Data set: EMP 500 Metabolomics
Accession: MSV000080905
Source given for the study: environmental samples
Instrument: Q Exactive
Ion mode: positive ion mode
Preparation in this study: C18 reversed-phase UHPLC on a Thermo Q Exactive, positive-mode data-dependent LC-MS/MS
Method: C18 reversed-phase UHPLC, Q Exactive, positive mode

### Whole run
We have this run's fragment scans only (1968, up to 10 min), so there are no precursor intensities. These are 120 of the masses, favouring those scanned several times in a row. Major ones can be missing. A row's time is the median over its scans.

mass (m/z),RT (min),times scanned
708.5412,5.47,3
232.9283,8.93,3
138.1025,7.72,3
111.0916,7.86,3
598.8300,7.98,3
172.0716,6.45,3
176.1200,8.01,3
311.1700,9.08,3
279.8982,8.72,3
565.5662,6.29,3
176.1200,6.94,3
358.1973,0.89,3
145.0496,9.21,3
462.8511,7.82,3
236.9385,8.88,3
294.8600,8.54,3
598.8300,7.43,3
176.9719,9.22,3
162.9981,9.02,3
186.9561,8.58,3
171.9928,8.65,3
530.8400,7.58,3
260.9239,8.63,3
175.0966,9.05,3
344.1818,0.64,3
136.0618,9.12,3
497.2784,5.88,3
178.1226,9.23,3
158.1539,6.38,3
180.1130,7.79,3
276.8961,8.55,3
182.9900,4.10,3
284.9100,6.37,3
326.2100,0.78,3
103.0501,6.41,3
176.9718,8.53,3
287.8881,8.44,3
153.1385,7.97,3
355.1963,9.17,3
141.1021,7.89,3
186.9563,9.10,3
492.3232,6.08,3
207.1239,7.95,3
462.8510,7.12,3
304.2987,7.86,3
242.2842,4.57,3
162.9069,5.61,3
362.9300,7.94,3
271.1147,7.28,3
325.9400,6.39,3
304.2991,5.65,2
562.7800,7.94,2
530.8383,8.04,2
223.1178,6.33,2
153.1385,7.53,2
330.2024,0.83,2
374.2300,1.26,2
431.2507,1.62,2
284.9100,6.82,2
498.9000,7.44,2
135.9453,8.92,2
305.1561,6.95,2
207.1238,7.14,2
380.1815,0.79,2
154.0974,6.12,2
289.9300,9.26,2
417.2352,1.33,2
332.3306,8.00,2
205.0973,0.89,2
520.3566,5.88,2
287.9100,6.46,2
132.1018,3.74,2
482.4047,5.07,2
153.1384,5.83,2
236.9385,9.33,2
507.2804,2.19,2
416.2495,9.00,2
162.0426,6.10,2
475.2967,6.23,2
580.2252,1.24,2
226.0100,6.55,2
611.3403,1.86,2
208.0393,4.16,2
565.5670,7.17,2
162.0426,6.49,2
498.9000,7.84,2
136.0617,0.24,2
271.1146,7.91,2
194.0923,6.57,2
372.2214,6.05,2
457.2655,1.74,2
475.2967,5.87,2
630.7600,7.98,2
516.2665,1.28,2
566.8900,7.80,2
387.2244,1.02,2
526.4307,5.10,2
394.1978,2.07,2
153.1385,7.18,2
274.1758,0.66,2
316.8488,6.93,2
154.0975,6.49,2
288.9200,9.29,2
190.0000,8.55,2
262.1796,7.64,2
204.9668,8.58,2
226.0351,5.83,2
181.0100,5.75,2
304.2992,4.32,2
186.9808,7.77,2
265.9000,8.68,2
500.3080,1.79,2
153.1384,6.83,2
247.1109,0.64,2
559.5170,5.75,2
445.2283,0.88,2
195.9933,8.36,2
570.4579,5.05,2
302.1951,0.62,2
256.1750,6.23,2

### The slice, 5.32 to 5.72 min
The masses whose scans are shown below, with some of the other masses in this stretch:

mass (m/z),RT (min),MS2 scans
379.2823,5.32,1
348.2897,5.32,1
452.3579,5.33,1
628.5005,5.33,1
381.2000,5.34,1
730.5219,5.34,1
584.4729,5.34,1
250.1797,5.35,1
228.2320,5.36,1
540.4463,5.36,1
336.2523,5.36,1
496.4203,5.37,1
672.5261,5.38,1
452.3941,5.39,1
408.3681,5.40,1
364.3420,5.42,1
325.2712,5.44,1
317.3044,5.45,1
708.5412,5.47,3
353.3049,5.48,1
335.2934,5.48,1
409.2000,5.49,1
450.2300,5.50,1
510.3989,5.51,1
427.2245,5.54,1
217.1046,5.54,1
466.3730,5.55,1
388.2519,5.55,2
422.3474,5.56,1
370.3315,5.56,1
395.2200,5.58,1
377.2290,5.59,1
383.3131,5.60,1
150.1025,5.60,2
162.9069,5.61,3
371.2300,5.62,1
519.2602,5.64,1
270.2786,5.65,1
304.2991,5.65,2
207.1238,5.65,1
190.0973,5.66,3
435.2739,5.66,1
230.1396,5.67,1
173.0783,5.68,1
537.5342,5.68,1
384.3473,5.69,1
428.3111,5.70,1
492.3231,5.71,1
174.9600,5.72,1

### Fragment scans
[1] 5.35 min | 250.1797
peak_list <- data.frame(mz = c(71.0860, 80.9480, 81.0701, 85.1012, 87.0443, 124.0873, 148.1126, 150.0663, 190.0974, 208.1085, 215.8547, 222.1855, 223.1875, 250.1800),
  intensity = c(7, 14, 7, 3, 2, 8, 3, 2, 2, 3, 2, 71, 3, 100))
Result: Likely formula C15H23NO2 ([M+H]+, ion C15H24NO2+). Likely class: Pyridines and derivatives.
Ranked candidates for C15H23NO2 [M+H]+: 5-nonylpyridine-2-carboxylic acid, CCCCCCCCCc1ccc(C(=O)O)nc1: 0.18; something else: 0.82
Peak formulas, by exact mass: 250.1800 C15H24NO2+ (precursor); 222.1855 C14H24NO+ loss of CO; 85.1012 C6H13+; 81.0701 C6H9+; 71.0860 C5H11+

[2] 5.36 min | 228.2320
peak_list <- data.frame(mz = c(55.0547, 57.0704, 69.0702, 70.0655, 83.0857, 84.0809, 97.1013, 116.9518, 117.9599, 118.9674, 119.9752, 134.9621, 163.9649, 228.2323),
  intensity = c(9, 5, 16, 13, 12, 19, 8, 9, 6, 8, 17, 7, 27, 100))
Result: Likely formula C14H29NO ([M+H]+, ion C14H30NO+).
Peak formulas, by exact mass: 228.2323 C14H30NO+ (precursor); 97.1013 C7H13+; 84.0809 C5H10N+; 83.0857 C6H11+; 70.0655 C4H8N+; 69.0702 C5H9+; 57.0704 C4H9+; 55.0547 C4H7+

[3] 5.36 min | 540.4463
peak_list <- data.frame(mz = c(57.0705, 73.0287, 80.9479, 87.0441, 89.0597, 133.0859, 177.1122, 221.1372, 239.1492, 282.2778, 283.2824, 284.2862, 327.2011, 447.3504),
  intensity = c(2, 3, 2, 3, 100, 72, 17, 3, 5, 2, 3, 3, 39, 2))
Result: [M+NH4]+ of C28H58O8; a weak lead is CCCCCCCCCCCCCCOCCOCCOCCOCCOCCOCCOCCO or something close to it. Likely class: Organooxygen compounds.
Peak formulas, by exact mass: 327.2011 C14H31O8+; 239.1492 C10H23O6+

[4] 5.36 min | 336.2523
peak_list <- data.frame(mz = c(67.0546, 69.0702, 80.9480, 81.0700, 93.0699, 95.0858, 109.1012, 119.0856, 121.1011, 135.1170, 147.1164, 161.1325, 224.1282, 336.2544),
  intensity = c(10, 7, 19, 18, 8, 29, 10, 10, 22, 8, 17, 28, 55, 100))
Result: Ion formula probably C20H34NO3+.
Peak formulas, by exact mass: 336.2544 C20H34NO3+ (precursor); 224.1282 C12H18NO3+; 161.1325 C12H17+; 147.1164 C11H15+; 135.1170 C10H15+; 121.1011 C9H13+; 119.0856 C9H11+; 109.1012 C8H13+; 95.0858 C7H11+; 93.0699 C7H9+; 81.0700 C6H9+; 69.0702 C5H9+; 67.0546 C5H7+

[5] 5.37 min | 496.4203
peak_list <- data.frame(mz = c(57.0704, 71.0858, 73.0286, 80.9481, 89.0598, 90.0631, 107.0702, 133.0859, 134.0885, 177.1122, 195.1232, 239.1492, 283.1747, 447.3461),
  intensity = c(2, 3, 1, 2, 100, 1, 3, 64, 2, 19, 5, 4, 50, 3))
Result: Likely formula C26H54O7 ([M+NH4]+, ion C26H58NO7+). Likely class: Organooxygen compounds.
Peak formulas, by exact mass: 283.1747 C12H27O7+; 239.1492 C10H23O6+; 195.1232 C8H19O5+

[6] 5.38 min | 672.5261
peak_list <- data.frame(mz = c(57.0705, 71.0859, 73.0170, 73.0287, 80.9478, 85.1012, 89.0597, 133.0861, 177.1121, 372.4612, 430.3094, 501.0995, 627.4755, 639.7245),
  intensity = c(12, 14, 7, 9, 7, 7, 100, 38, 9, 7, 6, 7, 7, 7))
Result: Likely formula C34H70O11 ([M+NH4]+, ion C34H74NO11+). Likely class: Organooxygen compounds.
Peak formulas, by exact mass: 177.1121 C8H17O4+; 133.0861 C6H13O3+; 89.0597 C4H9O2+; 85.1012 C6H13+; 73.0287 C3H5O2+; 71.0859 C5H11+; 57.0705 C4H9+

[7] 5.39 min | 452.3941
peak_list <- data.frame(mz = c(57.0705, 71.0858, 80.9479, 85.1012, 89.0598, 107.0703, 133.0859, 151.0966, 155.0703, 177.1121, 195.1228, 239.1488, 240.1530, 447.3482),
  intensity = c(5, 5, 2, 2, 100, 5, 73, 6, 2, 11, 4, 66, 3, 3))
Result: [M+NH4]+ of C24H50O6; probably CCCCCCCCCCCCCCOCCOCCOCCOCCOCCO or a near isomer. Likely class: Organooxygen compounds.
Peak formulas, by exact mass: 239.1488 C10H23O6+; 195.1228 C8H19O5+; 151.0966 C6H15O4+; 107.0703 C4H11O3+; 71.0858 C5H11+; 57.0705 C4H9+

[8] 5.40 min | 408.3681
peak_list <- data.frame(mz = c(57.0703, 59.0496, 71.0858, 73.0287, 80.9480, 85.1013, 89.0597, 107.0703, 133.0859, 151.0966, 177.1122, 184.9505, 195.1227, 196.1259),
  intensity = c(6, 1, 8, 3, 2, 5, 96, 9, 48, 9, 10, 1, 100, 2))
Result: [M+NH4]+ of C22H46O5; a weak lead is 2-[2-[2-(2-tetradecoxyethoxy)ethoxy]ethoxy]ethanol, CCCCCCCCCCCCCCOCCOCCOCCOCCO or something close to it. Likely class: Organooxygen compounds.
Peak formulas, by exact mass: 195.1227 C8H19O5+; 151.0966 C6H15O4+; 107.0703 C4H11O3+; 85.1013 C6H13+; 71.0858 C5H11+; 57.0703 C4H9+

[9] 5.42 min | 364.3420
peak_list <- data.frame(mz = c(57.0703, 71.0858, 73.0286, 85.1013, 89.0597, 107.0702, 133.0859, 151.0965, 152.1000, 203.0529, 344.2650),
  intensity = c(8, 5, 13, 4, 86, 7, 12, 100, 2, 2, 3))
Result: [M+NH4]+ of C20H42O4; probably 2-[2-(2-tetradecoxyethoxy)ethoxy]ethanol, CCCCCCCCCCCCCCOCCOCCOCCO or a near isomer. Likely class: Organooxygen compounds.
Peak formulas, by exact mass: 151.0965 C6H15O4+; 107.0702 C4H11O3+; 73.0286 C3H5O2+; 71.0858 C5H11+; 57.0703 C4H9+

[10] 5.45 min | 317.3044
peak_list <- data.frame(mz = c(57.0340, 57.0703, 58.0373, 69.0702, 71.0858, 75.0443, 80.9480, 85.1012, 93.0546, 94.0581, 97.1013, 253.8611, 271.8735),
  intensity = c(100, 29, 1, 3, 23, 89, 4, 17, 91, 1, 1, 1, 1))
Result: C19H40O3, [M+H]+: MG O-16:0 or an isomer (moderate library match).
Peak formulas, by exact mass: 97.1013 C7H13+; 93.0546 C3H9O3+; 85.1012 C6H13+; 75.0443 C3H7O2+; 71.0858 C5H11+; 69.0702 C5H9+; 57.0703 C4H9+; 57.0340 C3H5O+

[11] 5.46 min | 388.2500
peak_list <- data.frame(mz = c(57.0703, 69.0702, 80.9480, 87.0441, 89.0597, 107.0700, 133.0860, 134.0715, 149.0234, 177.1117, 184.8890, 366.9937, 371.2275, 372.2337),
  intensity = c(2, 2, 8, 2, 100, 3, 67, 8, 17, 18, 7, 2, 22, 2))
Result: Likely formula C23H30O4 ([M+NH4]+, ion C23H34NO4+). A better scan would help confirm this.
Peak formulas, by exact mass: 149.0234 C8H5O3+

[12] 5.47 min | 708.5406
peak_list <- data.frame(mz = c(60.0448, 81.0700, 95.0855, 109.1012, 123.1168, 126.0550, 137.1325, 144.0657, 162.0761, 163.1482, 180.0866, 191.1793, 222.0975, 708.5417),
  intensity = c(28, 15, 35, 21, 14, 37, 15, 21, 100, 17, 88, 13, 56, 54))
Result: C41H73NO8, [M+H]+: Bacteriohopanetetrol carbapseudopentose ether or an isomer (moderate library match). CC(CCC(O)C(O)C(O)COC1C(N)C(O)C(O)C1(O)CO)C1CCC2(C)C1CCC1(C)C2CCC2C3(C)CCCC(C)(C)C3CCC21C.
Peak formulas, by exact mass: 708.5417 C41H74NO8+ (precursor); 222.0975 C8H16NO6+; 191.1793 C14H23+; 180.0866 C6H14NO5+; 163.1482 C12H19+; 162.0761 C6H12NO4+; 144.0657 C6H10NO3+; 137.1325 C10H17+; 126.0550 C6H8NO2+; 123.1168 C9H15+; 109.1012 C8H13+; 95.0855 C7H11+; 81.0700 C6H9+

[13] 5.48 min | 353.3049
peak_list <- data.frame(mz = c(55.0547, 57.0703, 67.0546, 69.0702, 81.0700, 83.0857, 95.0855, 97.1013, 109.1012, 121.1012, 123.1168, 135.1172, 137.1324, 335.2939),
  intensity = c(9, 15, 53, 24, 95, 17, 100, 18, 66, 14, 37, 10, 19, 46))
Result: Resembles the [M+H]+ spectrum of FA 18:2;O (m/z 297.2424); the precursor differs by +C4H8. Ion C22H41O3+, neutral C22H40O3. Most simply C4H8 more (longer chain), position undetermined. The scaffold is a hypothesis.
Peak formulas, by exact mass: 335.2939 C22H39O2+ loss of H2O; 137.1324 C10H17+; 135.1172 C10H15+; 123.1168 C9H15+; 121.1012 C9H13+; 109.1012 C8H13+; 97.1013 C7H13+; 95.0855 C7H11+; 83.0857 C6H11+; 81.0700 C6H9+; 69.0702 C5H9+; 67.0546 C5H7+; 57.0703 C4H9+; 55.0547 C4H7+

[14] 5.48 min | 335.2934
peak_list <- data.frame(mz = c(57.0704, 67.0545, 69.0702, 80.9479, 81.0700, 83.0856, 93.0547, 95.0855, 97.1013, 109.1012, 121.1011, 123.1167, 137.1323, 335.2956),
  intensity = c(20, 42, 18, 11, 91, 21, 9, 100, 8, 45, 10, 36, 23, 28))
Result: Appears at about the same time as scan 13, and together they fit one molecule, C22H40O3, as [M+H]+ there and [M+H-H2O]+ here. The ion is then C22H39O2+.
Peak formulas, by exact mass: 335.2956 C22H39O2+ (precursor); 137.1323 C10H17+; 123.1167 C9H15+; 121.1011 C9H13+; 109.1012 C8H13+; 97.1013 C7H13+; 95.0855 C7H11+; 83.0856 C6H11+; 81.0700 C6H9+; 69.0702 C5H9+; 67.0545 C5H7+; 57.0704 C4H9+

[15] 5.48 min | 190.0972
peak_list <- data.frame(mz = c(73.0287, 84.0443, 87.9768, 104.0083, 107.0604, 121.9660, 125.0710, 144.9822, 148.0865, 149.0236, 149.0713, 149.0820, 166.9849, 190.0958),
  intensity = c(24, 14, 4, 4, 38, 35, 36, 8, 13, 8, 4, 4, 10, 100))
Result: Precursor loses C2H2O to 148.0865. Low-mass fragments fit 148.0865 C8H10N3+, 107.0604 C6H7N2+, 84.0443 C4H6NO+. Possible markers: 84.0443 (glutamate or glutamine fragment). No confident formula. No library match.

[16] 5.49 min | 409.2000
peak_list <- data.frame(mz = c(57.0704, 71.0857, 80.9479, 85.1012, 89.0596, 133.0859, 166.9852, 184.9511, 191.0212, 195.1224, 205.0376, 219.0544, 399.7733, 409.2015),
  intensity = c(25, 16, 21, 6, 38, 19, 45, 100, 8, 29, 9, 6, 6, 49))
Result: Ion formula probably C18H37N2O2S3+. A better scan would help confirm this.

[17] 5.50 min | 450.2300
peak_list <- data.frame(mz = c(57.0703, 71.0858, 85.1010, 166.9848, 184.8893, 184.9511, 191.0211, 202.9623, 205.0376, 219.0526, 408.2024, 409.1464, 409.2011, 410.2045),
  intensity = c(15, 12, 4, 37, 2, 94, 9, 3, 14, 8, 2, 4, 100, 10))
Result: Low-mass fragments fit 71.0858 C5H11+, 57.0703 C4H9+. No confident formula. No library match.

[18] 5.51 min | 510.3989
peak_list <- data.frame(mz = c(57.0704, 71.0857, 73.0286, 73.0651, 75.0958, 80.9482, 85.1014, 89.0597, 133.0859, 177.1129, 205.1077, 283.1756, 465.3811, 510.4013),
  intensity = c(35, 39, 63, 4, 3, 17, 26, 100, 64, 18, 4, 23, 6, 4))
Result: Likely formula C26H52O8 ([M+NH4]+, ion C26H56NO8+). Likely class: Carboxylic acids and derivatives.
Ranked candidates for C26H52O8 [M+NH4]+: CCCCCCCCCCCCCOCCOCCOCCOCCOCCOCCOC=O (in silico): 0.05; CCCCCCCCCCCCCC(=O)OCCOCCOCCOCCOCCOCCO: 0.05; something else: 0.90
Peak formulas, by exact mass: 510.4013 C26H56NO8+ (precursor); 465.3811 C25H53O7+ loss of CH3NO; 283.1756 C12H27O7+; 177.1129 C8H17O4+; 133.0859 C6H13O3+; 89.0597 C4H9O2+; 85.1014 C6H13+; 73.0286 C3H5O2+; 71.0857 C5H11+; 57.0704 C4H9+

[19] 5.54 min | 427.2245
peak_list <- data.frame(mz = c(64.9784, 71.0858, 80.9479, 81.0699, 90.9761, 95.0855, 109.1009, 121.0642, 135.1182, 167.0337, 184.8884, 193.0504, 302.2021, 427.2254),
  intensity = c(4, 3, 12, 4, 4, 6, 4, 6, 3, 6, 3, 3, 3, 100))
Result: Ion formula probably C24H36KO4+. This ion alone may not settle the call.
Peak formulas, by exact mass: 427.2254 C24H36KO4+ (precursor); 193.0504 C10H9O4+; 167.0337 C8H7O4+; 121.0642 C8H9O+; 109.1009 C8H13+; 95.0855 C7H11+; 81.0699 C6H9+; 71.0858 C5H11+; 64.9784 C2H2K+

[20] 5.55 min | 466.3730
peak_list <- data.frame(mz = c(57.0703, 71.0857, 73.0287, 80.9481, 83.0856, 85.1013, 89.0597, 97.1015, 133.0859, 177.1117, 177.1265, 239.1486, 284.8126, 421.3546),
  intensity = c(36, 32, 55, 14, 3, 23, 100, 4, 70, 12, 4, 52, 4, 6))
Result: Likely formula C24H48O7 ([M+NH4]+, ion C24H52NO7+). Likely class: Carboxylic acids and derivatives.
Ranked candidates for C24H48O7 [M+NH4]+: CCCCCCCCCCCCCC(=O)OCCOCCOCCOCCOCCO: 0.07; CCCCCCCCCCCCCOCCOCCOCCOCCOCCOC=O (in silico): 0.07; CCCCCCCCCCCCOCCOCCOCCOCCOCCOC(C)=O: 0.04; something else: 0.82
Peak formulas, by exact mass: 421.3546 C23H49O6+ loss of CH3NO; 239.1486 C10H23O6+; 177.1265 C12H17O+; 85.1013 C6H13+; 73.0287 C3H5O2+; 71.0857 C5H11+; 57.0703 C4H9+

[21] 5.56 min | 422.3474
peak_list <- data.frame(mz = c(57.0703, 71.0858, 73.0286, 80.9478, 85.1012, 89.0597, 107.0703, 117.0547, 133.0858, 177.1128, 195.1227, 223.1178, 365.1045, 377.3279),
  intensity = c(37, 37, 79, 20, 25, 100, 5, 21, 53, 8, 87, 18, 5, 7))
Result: Likely formula C22H44O6 ([M+NH4]+, ion C22H48NO6+). Likely class: Carboxylic acids and derivatives.
Ranked candidates for C22H44O6 [M+NH4]+: CCCCCCCCCCCCCOCCOCCOCCOCCOC=O (in silico): 0.20; something else: 0.80
Peak formulas, by exact mass: 377.3279 C21H45O5+ loss of CH3NO; 223.1178 C9H19O6+; 195.1227 C8H19O5+; 117.0547 C5H9O3+; 107.0703 C4H11O3+; 85.1012 C6H13+; 73.0286 C3H5O2+; 71.0858 C5H11+; 57.0703 C4H9+

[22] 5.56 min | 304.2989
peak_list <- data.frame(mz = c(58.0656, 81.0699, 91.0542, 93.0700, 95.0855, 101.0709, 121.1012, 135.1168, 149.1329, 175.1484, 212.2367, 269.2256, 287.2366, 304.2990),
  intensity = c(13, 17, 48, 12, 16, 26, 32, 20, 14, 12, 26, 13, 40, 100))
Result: Ion formula probably C21H38N+.
Ranked candidates for C21H38N [M]+: Benzododecinium, CCCCCCCCCCCC[N+](C)(C)Cc1ccccc1: 0.26; something else: 0.74
Peak formulas, by exact mass: 304.2990 C21H38N+ (precursor); 212.2367 C14H30N+ loss of C7H8; 175.1484 C13H19+; 149.1329 C11H17+; 135.1168 C10H15+; 121.1012 C9H13+; 95.0855 C7H11+; 93.0700 C7H9+; 91.0542 C7H7+; 81.0699 C6H9+; 58.0656 C3H8N+

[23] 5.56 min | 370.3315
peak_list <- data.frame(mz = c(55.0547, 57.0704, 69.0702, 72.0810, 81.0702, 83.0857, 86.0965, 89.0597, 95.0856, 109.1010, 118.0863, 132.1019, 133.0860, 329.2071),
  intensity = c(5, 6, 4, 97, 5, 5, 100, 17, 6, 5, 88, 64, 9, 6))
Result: Likely formula C22H43NO3 ([M+H]+, ion C22H44NO3+). Likely class: Carboxylic acids and derivatives.
Peak formulas, by exact mass: 132.1019 C6H14NO2+; 118.0863 C5H12NO2+; 109.1010 C8H13+; 95.0856 C7H11+; 86.0965 C5H12N+; 83.0857 C6H11+; 81.0702 C6H9+; 72.0810 C4H10N+; 69.0702 C5H9+; 57.0704 C4H9+; 55.0547 C4H7+

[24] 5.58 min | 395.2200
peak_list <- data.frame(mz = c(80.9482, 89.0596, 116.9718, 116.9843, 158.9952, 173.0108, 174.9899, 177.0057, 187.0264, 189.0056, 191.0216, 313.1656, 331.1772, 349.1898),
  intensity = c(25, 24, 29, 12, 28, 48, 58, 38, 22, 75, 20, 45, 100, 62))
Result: Low-mass fragments fit 89.0596 C4H9O2+. Possible markers: 89.0596 (polyethylene glycol unit). No confident formula. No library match.

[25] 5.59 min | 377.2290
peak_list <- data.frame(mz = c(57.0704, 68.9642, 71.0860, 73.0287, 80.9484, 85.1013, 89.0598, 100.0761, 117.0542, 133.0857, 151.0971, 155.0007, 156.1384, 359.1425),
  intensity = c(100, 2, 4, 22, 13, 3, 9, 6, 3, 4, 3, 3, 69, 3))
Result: Ion formula probably C20H34NaO5+. This ion alone may not settle the call.
Peak formulas, by exact mass: 73.0287 C3H5O2+; 57.0704 C4H9+

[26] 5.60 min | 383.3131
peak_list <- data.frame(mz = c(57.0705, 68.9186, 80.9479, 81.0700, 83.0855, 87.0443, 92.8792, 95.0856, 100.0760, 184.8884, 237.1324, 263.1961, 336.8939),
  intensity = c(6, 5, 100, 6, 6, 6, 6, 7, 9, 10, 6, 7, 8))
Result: Low-mass fragments fit 100.0760 C5H10NO+, 95.0856 C7H11+, 87.0443 C4H7O2+, 83.0855 C6H11+, 81.0700 C6H9+, 57.0705 C4H9+. No confident formula. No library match.

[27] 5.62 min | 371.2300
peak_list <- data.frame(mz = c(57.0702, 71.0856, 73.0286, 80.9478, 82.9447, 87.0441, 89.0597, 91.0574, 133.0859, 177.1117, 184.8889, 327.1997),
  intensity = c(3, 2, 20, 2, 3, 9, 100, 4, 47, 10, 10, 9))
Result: [M+H]+ of C16H34O9; probably Octaethylene glycol, OCCOCCOCCOCCOCCOCCOCCOCCO or a near isomer.
Ranked candidates for C16H34O9 [M+H]+: Octaethylene glycol, OCCOCCOCCOCCOCCOCCOCCOCCO: 0.46; something else: 0.54
Peak formulas, by exact mass: 327.1997 C14H31O8+ loss of C2H4O; 177.1117 C8H17O4+; 133.0859 C6H13O3+; 89.0597 C4H9O2+; 87.0441 C4H7O2+; 73.0286 C3H5O2+

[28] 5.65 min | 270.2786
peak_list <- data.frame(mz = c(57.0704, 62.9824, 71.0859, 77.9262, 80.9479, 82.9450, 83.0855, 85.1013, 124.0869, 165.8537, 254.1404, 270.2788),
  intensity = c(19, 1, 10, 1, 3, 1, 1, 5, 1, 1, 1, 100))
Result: The ion is C17H36NO+.
Peak formulas, by exact mass: 270.2788 C17H36NO+ (precursor); 85.1013 C6H13+; 83.0855 C6H11+; 71.0859 C5H11+; 57.0704 C4H9+

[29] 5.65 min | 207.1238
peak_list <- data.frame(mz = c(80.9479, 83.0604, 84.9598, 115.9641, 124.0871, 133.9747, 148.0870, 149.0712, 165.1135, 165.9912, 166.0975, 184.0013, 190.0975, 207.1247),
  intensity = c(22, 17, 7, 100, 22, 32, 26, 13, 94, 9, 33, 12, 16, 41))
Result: The ion is C10H15N4O+.
Peak formulas, by exact mass: 207.1247 C10H15N4O+ (precursor); 190.0975 C10H12N3O+ loss of NH3; 166.0975 C8H12N3O+ loss of C2H3N; 165.1135 C8H13N4+ loss of C2H2O; 149.0712 C8H9N2O+ loss of C2H6N2; 148.0870 C8H10N3+ loss of C2H5NO; 124.0871 C6H10N3+ loss of C4H5NO; 83.0604 C4H7N2+

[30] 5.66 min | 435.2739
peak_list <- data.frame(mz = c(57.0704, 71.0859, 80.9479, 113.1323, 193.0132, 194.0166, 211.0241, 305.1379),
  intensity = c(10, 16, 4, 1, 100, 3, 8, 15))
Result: Candidate ion formulas, none certain: C25H39O6+, score 0.82. The first would be C25H38O6 as [M+H]+. Assuming C25H39O6+: peaks explained: 305.1379 C17H21O5+, 211.0241 C9H7O6+, 193.0132 C9H5O5+, 71.0859 C5H11+, 57.0704 C4H9+. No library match.

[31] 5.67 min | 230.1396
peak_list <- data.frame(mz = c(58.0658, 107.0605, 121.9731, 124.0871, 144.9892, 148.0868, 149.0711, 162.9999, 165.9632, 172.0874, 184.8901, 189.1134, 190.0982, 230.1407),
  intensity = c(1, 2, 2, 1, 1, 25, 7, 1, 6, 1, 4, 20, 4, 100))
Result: The ion is C12H16N5+.
Peak formulas, by exact mass: 230.1407 C12H16N5+ (precursor); 189.1134 C10H13N4+ loss of C2H3N; 172.0874 C10H10N3+ loss of C2H6N2; 148.0868 C8H10N3+ loss of C4H6N2; 124.0871 C6H10N3+; 107.0605 C6H7N2+; 58.0658 C3H8N+

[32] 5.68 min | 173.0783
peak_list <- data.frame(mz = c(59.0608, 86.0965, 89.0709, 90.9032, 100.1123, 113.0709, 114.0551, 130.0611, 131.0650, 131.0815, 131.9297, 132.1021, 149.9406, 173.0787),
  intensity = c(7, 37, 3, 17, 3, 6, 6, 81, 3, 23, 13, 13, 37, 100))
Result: Low-mass fragments fit 131.0815 C5H11N2O2+, 114.0551 C5H8NO2+, 113.0709 C5H9N2O+. No confident formula. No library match.

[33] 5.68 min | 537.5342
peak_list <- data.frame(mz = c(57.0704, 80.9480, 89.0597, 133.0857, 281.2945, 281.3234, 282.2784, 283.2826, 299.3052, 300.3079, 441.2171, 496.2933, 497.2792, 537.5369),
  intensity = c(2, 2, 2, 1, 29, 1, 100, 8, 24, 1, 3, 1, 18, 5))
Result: [M+H]+ of C34H68N2O2; a weak lead is N-[2-(hexadecanoylamino)ethyl]hexadecanamide, CCCCCCCCCCCCCCCC(=O)NCCNC(=O)CCCCCCCCCCCCCCC or something close to it. Likely class: Fatty Acyls.
Peak formulas, by exact mass: 537.5369 C34H69N2O2+ (precursor); 299.3052 C18H39N2O+; 282.2784 C18H36NO+; 281.2945 C18H37N2+

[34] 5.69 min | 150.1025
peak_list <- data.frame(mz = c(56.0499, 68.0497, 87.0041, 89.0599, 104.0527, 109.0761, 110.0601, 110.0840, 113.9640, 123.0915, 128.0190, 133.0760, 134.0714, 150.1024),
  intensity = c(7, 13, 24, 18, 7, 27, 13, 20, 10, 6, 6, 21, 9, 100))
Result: The ion is C8H12N3+.
Peak formulas, by exact mass: 150.1024 C8H12N3+ (precursor); 134.0714 C7H8N3+ loss of CH4; 133.0760 C8H9N2+ loss of NH3; 123.0915 C7H11N2+ loss of HCN; 109.0761 C6H9N2+ loss of C2H3N; 68.0497 C4H6N+ loss of C4H6N2; 56.0499 C3H6N+ loss of C5H6N2

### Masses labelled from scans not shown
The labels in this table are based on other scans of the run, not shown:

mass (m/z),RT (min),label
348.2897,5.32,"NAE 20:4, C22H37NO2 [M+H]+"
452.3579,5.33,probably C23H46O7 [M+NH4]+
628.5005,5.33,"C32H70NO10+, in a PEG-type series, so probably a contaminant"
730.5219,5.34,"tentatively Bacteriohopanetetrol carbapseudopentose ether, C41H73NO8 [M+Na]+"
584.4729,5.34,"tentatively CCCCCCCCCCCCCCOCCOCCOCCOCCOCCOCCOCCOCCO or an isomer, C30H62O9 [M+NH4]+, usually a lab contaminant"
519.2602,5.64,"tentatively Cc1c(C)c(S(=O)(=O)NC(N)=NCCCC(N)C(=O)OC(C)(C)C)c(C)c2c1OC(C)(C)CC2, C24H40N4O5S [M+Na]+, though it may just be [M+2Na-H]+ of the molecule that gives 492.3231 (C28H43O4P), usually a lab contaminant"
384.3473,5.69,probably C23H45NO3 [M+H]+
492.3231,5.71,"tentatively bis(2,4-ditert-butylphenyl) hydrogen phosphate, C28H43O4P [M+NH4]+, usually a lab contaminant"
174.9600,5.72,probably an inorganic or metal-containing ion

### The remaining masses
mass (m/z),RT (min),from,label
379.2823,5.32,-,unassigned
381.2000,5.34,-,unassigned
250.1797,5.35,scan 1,probably C15H23NO2 [M+H]+
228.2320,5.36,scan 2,probably C14H29NO [M+H]+
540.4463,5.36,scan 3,"tentatively CCCCCCCCCCCCCCOCCOCCOCCOCCOCCOCCOCCO or an isomer, C28H58O8 [M+NH4]+, usually a lab contaminant"
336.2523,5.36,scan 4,tentatively C20H34NO3+
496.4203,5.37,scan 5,"probably C26H54O7 [M+NH4]+, in a PEG-type series, so probably a contaminant"
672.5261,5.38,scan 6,"probably C34H70O11 [M+NH4]+, in a PEG-type series, so probably a contaminant"
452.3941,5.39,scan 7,"likely CCCCCCCCCCCCCCOCCOCCOCCOCCOCCO or an isomer, C24H50O6 [M+NH4]+, usually a lab contaminant"
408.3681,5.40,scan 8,"tentatively 2-[2-[2-(2-tetradecoxyethoxy)ethoxy]ethoxy]ethanol or an isomer, C22H46O5 [M+NH4]+, usually a lab contaminant"
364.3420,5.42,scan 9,"likely 2-[2-(2-tetradecoxyethoxy)ethoxy]ethanol or an isomer, C20H42O4 [M+NH4]+, usually a lab contaminant"
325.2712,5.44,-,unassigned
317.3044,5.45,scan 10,"tentatively MG O-16:0 or an isomer, C19H40O3 [M+H]+"
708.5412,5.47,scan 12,"tentatively Bacteriohopanetetrol carbapseudopentose ether or an isomer, C41H73NO8 [M+H]+"
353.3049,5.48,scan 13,probably C22H40O3 [M+H]+
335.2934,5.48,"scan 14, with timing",probably [M+H-H2O]+ of the molecule that gives 353.3049 (C22H40O3)
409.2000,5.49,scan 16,tentatively C18H37N2O2S3+
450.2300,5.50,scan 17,unassigned
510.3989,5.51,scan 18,probably C26H52O8 [M+NH4]+
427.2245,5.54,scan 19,tentatively C24H36KO4+
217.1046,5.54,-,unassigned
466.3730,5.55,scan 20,probably C24H48O7 [M+NH4]+
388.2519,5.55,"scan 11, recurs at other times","probably C23H30O4 [M+NH4]+ (perhaps background, or a peak's tail)"
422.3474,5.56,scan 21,probably C22H44O6 [M+NH4]+
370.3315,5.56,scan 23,probably C22H43NO3 [M+H]+
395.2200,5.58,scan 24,unassigned
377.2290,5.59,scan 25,tentatively C20H34NaO5+
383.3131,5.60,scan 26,unassigned
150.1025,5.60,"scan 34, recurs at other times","C8H12N3+ (perhaps background, or a peak's tail)"
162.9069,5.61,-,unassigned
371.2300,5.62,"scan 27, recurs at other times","likely Octaethylene glycol or an isomer, C16H34O9 [M+H]+, usually a lab contaminant (perhaps background, or a peak's tail)"
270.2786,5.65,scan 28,C17H36NO+
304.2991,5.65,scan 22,tentatively C21H38N+
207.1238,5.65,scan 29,C10H15N4O+
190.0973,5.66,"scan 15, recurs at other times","unassigned (perhaps background, or a peak's tail)"
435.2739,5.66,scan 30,unassigned
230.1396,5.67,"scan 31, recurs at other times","C12H16N5+ (perhaps background, or a peak's tail)"
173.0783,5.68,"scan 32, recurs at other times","unassigned (perhaps background, or a peak's tail)"
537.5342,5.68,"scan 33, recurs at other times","tentatively N-[2-(hexadecanoylamino)ethyl]hexadecanamide or an isomer, C34H68N2O2 [M+H]+, usually a lab contaminant (perhaps background, or a peak's tail)"
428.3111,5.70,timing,probably [M+2Na-H]+ of the molecule that gives 384.3473 (C23H45NO3)

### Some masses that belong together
- At 5.48 min, 2 masses probably come from one molecule, C22H40O3: 353.3049 [M+H]+ and 335.2934 [M+H-H2O]+.
- At 5.69 min, 2 masses probably come from one molecule, C23H45NO3: 384.3473 [M+H]+ and 428.3111 [M+2Na-H]+.